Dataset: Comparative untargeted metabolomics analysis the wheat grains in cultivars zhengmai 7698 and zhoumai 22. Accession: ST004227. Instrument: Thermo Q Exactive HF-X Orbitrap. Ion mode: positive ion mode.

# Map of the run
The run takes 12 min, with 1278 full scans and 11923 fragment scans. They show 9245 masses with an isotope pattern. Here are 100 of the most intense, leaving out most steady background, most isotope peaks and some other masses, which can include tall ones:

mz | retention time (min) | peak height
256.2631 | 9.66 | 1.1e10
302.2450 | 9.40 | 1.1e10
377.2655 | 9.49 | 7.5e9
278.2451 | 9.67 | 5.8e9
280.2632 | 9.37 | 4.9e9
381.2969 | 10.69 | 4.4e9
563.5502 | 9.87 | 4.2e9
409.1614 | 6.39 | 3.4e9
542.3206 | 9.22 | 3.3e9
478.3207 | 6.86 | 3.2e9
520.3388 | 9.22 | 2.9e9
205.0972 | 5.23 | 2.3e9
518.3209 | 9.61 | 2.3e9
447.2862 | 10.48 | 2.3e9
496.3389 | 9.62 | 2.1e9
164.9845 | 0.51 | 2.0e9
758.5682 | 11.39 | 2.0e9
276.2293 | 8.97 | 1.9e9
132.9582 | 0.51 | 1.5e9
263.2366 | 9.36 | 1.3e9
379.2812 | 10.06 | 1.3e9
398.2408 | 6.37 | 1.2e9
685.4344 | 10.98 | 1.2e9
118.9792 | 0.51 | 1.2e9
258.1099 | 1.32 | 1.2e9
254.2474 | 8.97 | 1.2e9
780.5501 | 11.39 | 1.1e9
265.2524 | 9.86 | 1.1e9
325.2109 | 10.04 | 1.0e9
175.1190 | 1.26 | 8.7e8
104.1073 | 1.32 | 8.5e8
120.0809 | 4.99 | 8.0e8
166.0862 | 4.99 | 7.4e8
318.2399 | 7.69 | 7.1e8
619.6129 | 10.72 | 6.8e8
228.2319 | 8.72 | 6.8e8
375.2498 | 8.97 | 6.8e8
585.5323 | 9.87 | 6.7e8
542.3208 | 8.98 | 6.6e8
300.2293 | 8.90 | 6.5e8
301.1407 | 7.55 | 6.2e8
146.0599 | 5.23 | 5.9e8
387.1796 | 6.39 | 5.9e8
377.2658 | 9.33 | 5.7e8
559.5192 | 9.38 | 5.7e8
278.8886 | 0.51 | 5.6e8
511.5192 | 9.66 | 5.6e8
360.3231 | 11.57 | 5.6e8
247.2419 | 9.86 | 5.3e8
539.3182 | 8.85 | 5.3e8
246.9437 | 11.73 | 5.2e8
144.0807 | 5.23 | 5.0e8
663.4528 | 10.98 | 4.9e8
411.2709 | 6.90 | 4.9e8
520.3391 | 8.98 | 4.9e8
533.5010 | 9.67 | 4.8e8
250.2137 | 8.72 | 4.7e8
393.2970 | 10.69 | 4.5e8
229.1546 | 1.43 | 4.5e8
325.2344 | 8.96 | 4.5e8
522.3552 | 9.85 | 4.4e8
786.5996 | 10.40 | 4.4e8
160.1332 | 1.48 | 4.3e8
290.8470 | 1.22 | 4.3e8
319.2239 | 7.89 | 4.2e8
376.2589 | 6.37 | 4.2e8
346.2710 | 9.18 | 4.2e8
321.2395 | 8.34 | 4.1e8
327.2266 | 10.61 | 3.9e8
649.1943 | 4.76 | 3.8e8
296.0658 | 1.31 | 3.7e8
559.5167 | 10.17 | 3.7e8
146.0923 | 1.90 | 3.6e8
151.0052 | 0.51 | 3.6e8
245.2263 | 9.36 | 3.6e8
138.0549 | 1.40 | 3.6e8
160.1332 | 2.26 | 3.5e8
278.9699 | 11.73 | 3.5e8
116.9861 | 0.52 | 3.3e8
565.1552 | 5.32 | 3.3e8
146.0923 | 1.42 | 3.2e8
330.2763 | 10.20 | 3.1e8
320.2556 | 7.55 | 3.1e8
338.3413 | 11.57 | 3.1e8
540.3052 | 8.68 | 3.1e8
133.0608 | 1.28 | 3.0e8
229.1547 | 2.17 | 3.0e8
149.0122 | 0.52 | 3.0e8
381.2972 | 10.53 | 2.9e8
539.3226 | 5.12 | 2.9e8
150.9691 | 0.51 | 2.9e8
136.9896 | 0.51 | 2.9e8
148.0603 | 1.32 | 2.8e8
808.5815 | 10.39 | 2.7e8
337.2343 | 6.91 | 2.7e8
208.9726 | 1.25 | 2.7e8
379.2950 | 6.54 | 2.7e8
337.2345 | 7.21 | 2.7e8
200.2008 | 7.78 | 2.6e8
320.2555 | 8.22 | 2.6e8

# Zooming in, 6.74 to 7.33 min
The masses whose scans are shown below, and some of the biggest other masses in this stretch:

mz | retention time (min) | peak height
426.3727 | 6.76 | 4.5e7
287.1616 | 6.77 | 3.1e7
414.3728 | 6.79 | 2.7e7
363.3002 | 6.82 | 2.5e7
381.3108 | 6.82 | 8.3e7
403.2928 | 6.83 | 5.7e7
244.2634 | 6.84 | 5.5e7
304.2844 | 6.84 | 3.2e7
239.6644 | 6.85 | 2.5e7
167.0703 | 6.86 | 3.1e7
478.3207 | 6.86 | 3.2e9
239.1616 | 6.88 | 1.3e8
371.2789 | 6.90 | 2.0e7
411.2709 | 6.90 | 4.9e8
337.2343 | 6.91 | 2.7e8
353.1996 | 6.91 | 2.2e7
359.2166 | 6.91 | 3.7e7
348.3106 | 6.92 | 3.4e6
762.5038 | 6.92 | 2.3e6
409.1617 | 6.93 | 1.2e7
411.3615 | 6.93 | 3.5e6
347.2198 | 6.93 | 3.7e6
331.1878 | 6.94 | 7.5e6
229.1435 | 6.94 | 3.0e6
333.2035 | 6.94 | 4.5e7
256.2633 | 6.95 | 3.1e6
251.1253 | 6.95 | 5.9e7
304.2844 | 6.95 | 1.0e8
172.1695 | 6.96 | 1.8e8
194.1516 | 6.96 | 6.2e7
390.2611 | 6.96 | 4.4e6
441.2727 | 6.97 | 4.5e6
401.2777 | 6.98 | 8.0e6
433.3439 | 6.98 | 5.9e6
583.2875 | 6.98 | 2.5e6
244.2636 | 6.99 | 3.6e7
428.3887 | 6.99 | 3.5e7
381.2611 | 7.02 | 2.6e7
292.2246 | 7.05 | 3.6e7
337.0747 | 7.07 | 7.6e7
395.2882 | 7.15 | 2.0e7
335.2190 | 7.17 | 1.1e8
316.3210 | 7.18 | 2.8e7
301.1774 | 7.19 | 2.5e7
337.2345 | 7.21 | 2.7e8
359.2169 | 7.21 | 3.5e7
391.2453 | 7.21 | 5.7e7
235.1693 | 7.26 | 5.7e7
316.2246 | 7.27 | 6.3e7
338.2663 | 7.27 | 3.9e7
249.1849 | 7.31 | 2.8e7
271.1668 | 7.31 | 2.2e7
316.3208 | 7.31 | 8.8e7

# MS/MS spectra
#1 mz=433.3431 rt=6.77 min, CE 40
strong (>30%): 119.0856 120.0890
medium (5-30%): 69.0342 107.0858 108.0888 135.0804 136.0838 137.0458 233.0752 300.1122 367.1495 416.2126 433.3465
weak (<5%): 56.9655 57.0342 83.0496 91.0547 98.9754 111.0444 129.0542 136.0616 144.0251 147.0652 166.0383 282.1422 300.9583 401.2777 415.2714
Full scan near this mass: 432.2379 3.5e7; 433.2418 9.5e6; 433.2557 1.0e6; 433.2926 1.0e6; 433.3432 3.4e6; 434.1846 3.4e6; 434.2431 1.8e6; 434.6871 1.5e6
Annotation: Tentative composition C29H46NaO+. Estimated probability 0.70. Class: Steroids and steroid derivatives. This ion alone may not settle the call. The spectrum may be mixed.

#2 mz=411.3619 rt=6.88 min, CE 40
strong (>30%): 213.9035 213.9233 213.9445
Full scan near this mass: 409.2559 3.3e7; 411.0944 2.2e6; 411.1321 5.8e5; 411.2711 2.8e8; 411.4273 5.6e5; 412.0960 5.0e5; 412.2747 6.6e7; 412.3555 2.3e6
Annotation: Tentative composition C29H47O+. The spectrum may be mixed.

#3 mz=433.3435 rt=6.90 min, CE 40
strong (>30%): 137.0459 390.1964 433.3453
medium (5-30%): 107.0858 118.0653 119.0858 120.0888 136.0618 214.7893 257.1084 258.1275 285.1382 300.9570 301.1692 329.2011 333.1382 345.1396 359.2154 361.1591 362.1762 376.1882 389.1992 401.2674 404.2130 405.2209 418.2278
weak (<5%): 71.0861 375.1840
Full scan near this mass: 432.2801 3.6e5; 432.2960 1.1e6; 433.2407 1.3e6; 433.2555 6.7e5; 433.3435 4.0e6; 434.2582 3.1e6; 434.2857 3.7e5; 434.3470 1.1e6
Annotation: Tentative composition C29H46NaO+. This ion alone may not settle the call. Some main peaks are unassigned, so the spectrum may be mixed.

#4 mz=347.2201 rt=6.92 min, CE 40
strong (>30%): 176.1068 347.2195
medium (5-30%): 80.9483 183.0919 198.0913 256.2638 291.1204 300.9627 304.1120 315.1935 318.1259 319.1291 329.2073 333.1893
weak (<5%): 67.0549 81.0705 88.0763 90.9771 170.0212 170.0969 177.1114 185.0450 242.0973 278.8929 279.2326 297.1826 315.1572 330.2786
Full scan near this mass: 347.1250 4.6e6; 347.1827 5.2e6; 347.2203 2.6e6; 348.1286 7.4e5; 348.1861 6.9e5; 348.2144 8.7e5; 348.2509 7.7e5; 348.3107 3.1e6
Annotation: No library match. No formula scored well. Fragments with one fitting formula: 170.0969 C12H12N+, 88.0763 C4H10NO+, 81.0705 C6H9+, 67.0549 C5H7+. The spectrum may be mixed.

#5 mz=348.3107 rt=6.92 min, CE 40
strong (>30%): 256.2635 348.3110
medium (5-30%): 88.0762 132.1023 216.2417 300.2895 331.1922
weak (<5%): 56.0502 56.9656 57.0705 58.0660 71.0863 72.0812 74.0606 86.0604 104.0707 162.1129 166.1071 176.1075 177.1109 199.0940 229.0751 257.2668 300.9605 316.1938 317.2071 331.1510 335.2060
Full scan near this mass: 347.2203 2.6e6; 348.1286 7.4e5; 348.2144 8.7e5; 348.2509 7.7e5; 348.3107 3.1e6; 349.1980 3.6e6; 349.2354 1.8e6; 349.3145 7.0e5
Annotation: Ion formula C19H42NO4+; adduct and structure open. Estimated probability 0.97.

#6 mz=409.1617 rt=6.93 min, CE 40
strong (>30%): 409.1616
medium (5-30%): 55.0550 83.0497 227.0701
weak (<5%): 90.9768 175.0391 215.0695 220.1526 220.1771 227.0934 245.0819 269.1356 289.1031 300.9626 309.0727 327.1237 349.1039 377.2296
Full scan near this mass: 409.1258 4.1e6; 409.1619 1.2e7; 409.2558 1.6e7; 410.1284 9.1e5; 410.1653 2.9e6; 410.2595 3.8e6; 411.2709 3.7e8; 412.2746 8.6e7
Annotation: C22H26NaO6+; most likely C22H26O6 as [M+Na]+. No structure assigned. Estimated probability 0.87. The spectrum may be mixed.
Ranked candidates for C22H26O6 [M+Na]+: CC=C(C)C(=O)OC1C(OC(C)C)c2c(ccc3ccc(=O)oc23)OC1(C)C (in silico) (0.11); something else (0.89)

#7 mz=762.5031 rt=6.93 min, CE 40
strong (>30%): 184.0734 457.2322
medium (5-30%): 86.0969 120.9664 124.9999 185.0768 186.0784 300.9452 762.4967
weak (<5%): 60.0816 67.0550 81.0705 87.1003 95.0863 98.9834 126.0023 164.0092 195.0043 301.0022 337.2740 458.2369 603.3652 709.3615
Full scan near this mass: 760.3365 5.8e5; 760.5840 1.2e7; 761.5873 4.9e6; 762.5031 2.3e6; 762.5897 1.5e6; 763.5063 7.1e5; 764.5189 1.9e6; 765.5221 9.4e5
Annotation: Tentative composition C41H74NNaO8P+. Estimated probability 0.57.

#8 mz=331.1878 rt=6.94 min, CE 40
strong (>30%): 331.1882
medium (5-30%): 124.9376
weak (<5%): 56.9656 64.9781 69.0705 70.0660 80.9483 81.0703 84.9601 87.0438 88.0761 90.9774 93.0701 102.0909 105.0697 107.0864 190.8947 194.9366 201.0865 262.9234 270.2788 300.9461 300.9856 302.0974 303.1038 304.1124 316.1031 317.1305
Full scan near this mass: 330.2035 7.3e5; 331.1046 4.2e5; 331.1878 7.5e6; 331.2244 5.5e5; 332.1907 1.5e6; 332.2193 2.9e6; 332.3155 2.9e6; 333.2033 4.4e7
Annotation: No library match. No formula scored well. Fragments with one fitting formula: 105.0697 C8H9+, 88.0761 C4H10NO+, 87.0438 C4H7O2+, 81.0703 C6H9+, 70.0660 C4H8N+.

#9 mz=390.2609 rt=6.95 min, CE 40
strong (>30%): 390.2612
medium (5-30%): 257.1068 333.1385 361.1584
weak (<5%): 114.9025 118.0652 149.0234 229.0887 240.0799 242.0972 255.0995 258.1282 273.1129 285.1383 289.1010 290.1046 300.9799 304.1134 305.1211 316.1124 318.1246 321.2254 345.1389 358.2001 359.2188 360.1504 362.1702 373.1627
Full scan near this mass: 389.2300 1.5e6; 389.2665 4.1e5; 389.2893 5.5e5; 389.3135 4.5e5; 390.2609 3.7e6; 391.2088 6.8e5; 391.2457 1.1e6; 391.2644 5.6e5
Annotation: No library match. No formula scored well. Fragments with one fitting formula: 118.0652 C8H8N+.

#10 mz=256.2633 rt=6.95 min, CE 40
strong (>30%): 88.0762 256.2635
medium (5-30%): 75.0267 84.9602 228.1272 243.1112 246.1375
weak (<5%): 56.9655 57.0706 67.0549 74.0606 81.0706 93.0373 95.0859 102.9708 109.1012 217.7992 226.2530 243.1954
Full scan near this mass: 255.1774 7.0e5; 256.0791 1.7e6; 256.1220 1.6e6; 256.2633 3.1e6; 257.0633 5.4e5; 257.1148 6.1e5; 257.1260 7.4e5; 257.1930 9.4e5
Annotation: Ion formula C16H34NO+; adduct and structure open. Estimated probability 0.98.

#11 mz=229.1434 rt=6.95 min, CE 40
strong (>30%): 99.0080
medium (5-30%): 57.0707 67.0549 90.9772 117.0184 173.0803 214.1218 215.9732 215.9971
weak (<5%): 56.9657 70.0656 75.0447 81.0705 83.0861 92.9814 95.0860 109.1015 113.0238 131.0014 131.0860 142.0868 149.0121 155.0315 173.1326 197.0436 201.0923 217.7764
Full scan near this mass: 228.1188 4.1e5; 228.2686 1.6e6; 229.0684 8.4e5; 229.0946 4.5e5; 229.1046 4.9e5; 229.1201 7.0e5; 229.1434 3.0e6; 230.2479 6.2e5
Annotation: C12H21O4+; most likely C12H20O4 as [M+H]+. No structure assigned. Estimated probability 0.99.
Ranked candidates for C12H20O4 [M+H]+: Dibutyl maleate, CCCCOC(=O)C=CC(=O)OCCCC (0.10); bis(2-methylpropyl) (E)-but-2-enedioate, CC(C)COC(=O)C=CC(=O)OCC(C)C (0.10); bis(2-methylpropyl) 2-methylidenepropanedioate, C=C(C(=O)OCC(C)C)C(=O)OCC(C)C (0.04); something else (0.76)

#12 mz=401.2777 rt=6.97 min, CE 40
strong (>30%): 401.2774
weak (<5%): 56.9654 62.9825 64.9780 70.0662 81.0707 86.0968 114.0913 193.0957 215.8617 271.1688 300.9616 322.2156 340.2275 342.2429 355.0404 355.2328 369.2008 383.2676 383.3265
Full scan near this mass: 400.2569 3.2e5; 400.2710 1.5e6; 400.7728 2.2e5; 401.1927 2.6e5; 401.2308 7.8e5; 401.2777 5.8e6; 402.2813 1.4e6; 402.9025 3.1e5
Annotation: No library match. No formula scored well. Losses from the precursor: H2O to 383.2676. Fragments with one fitting formula: 86.0968 C5H12N+, 81.0707 C6H9+.

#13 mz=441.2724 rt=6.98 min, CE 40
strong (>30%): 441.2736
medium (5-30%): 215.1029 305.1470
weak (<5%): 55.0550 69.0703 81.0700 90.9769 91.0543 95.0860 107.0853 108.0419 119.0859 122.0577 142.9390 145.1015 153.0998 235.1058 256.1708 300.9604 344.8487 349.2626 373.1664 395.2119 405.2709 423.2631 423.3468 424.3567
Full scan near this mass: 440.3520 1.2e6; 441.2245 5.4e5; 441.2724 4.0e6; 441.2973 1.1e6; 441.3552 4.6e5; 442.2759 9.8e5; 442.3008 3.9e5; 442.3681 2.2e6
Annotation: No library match. Formula candidates: C24H38N2NaO4+ 0.31. Losses from the precursor: H2O to 423.2631. Fragments with one fitting formula: 145.1015 C11H13+, 119.0859 C9H11+, 107.0853 C8H11+, 95.0860 C7H11+, 69.0703 C5H9+.

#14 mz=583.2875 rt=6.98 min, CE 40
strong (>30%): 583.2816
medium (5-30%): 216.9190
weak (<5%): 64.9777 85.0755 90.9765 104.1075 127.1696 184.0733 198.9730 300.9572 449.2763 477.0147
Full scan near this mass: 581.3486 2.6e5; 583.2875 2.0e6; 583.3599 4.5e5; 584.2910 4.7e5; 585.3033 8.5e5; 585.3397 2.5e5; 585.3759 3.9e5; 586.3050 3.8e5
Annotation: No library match. No formula scored well. Fragments with one fitting formula: 104.1075 C5H14NO+, 85.0755 C4H9N2+.

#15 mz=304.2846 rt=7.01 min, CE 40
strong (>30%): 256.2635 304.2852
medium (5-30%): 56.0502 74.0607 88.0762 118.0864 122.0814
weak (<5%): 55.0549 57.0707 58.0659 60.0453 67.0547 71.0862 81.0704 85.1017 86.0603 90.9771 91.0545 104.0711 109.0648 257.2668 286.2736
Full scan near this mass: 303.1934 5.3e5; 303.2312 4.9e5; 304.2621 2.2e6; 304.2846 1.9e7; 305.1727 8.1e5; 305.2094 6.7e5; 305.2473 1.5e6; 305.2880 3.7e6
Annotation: Ion formula C17H38NO3+; adduct and structure open. Estimated probability 0.98. Class: Organonitrogen compounds.

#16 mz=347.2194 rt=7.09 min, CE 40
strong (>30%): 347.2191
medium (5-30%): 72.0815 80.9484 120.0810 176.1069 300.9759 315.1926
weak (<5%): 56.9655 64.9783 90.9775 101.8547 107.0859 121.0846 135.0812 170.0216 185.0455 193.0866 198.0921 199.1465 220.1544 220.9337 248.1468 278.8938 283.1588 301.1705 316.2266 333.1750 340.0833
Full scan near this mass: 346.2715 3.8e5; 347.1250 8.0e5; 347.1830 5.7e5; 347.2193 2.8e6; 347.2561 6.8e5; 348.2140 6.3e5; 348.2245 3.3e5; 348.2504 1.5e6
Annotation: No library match. No formula scored well. Fragments with one fitting formula: 135.0812 C9H11O+, 120.0810 C8H10N+, 107.0859 C8H11+, 72.0815 C4H10N+.

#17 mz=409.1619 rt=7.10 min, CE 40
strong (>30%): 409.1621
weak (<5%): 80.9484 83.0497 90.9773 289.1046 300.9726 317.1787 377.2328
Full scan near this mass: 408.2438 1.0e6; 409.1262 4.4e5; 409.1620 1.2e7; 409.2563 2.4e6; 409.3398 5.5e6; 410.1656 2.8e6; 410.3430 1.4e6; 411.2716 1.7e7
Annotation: Tentative composition C22H26NaO6+. This scan alone may not settle the call.

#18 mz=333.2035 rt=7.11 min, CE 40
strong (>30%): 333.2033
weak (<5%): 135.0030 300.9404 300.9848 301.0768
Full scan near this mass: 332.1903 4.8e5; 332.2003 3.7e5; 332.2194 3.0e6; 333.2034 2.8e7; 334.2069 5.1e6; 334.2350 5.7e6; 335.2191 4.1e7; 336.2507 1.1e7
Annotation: Tentative composition C18H30NaO4+. This scan alone may not settle the call.

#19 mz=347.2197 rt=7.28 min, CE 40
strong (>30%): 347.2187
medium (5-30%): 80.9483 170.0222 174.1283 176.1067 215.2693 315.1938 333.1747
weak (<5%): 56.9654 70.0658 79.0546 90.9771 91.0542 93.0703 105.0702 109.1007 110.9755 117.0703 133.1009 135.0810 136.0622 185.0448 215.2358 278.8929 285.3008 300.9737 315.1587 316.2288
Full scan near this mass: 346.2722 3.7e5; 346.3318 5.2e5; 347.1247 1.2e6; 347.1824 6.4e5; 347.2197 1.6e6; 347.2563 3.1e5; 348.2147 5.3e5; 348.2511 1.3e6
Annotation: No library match. No formula scored well. Losses from the precursor: CH4O to 315.1938. Fragments with one fitting formula: 174.1283 C12H16N+, 117.0703 C9H9+, 105.0702 C8H9+, 93.0703 C7H9+, 91.0542 C7H7+. The spectrum may be mixed.

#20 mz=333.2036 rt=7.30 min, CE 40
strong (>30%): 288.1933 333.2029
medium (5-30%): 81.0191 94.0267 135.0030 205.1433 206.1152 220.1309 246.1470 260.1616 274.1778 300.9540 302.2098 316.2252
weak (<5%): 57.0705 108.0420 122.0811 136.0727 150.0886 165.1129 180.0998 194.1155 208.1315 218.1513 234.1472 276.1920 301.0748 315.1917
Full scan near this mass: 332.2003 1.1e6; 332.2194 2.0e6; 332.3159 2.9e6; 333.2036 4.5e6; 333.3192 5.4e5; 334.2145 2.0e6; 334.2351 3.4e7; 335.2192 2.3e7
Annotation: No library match. No formula scored well. Fragments with one fitting formula: 122.0811 C4H12NO3+, 57.0705 C4H9+.

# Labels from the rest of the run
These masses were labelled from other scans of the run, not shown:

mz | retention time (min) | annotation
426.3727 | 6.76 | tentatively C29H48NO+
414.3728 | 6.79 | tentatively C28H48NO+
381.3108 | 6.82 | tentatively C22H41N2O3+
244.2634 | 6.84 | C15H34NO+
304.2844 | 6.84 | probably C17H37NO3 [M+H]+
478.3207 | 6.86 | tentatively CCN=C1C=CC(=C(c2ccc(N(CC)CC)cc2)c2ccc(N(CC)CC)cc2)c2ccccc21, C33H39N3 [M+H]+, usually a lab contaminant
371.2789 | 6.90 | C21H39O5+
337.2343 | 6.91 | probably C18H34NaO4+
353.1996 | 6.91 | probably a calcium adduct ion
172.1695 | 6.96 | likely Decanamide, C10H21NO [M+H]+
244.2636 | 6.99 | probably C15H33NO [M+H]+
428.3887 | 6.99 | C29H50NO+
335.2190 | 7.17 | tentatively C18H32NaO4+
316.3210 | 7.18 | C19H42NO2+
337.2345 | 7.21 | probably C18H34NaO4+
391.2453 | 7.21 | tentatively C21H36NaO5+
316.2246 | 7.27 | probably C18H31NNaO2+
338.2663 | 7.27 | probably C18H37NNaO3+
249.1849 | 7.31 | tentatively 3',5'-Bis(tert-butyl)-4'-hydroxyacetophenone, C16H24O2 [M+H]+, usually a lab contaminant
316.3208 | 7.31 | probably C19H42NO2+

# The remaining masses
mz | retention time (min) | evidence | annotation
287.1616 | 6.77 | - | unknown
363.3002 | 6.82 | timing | probably [M+H-H2O]+ of the molecule that gives 381.3108 (tentatively C22H40N2O3)
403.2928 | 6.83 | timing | probably [M+Na]+ of the molecule that gives 381.3108 (tentatively C22H40N2O3)
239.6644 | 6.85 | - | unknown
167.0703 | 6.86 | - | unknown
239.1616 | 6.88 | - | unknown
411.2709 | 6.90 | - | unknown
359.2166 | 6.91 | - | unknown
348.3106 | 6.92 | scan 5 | C19H42NO4+
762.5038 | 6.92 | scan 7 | tentatively C41H74NNaO8P+
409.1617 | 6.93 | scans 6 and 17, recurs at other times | probably C22H26O6 [M+Na]+ (the spectrum may be mixed) (perhaps background, or a peak's tail)
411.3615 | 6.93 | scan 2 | tentatively C29H47O+ (the spectrum may be mixed)
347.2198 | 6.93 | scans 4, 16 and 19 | unknown
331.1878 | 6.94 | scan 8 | unknown
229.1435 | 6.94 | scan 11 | probably C12H20O4 [M+H]+
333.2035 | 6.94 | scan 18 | tentatively C18H30NaO4+
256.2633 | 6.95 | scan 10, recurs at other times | C16H34NO+ (perhaps background, or a peak's tail)
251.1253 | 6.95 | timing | probably [M+Na]+ of the molecule that gives 229.1435 (C12H20O4)
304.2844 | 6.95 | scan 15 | C17H38NO3+
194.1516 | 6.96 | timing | probably [M+Na]+ of the molecule that gives 172.1695 (likely Decanamide)
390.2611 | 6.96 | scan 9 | unknown
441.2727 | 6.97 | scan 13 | unknown
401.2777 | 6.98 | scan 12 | unknown
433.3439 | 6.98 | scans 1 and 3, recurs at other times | tentatively C29H46NaO+ (the spectrum may be mixed) (perhaps background, or a peak's tail)
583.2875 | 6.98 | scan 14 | unknown
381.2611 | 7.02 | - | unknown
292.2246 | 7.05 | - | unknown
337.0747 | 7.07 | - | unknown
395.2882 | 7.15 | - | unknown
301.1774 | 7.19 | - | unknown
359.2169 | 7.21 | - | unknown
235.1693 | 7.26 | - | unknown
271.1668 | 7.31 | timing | probably [M+Na]+ of the molecule that gives 249.1849 (tentatively 3',5'-Bis(tert-butyl)-4'-hydroxyacetophenone), usually a lab contaminant

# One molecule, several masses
- At 6.82 min, 3 masses probably come from one molecule, C22H40N2O3: 381.3108 [M+H]+, 403.2928 [M+Na]+ and 363.3002 [M+H-H2O]+.
- At 6.94 min, 2 masses probably come from one molecule, C12H20O4: 229.1435 [M+H]+ and 251.1253 [M+Na]+.
- At 6.96 min, 2 masses probably come from one molecule, likely Decanamide (C10H21NO): 172.1695 [M+H]+ and 194.1516 [M+Na]+.
- At 7.31 min, 2 masses probably come from one molecule, tentatively 3',5'-Bis(tert-butyl)-4'-hydroxyacetophenone (C16H24O2), usually a lab contaminant: 249.1849 [M+H]+ and 271.1668 [M+Na]+.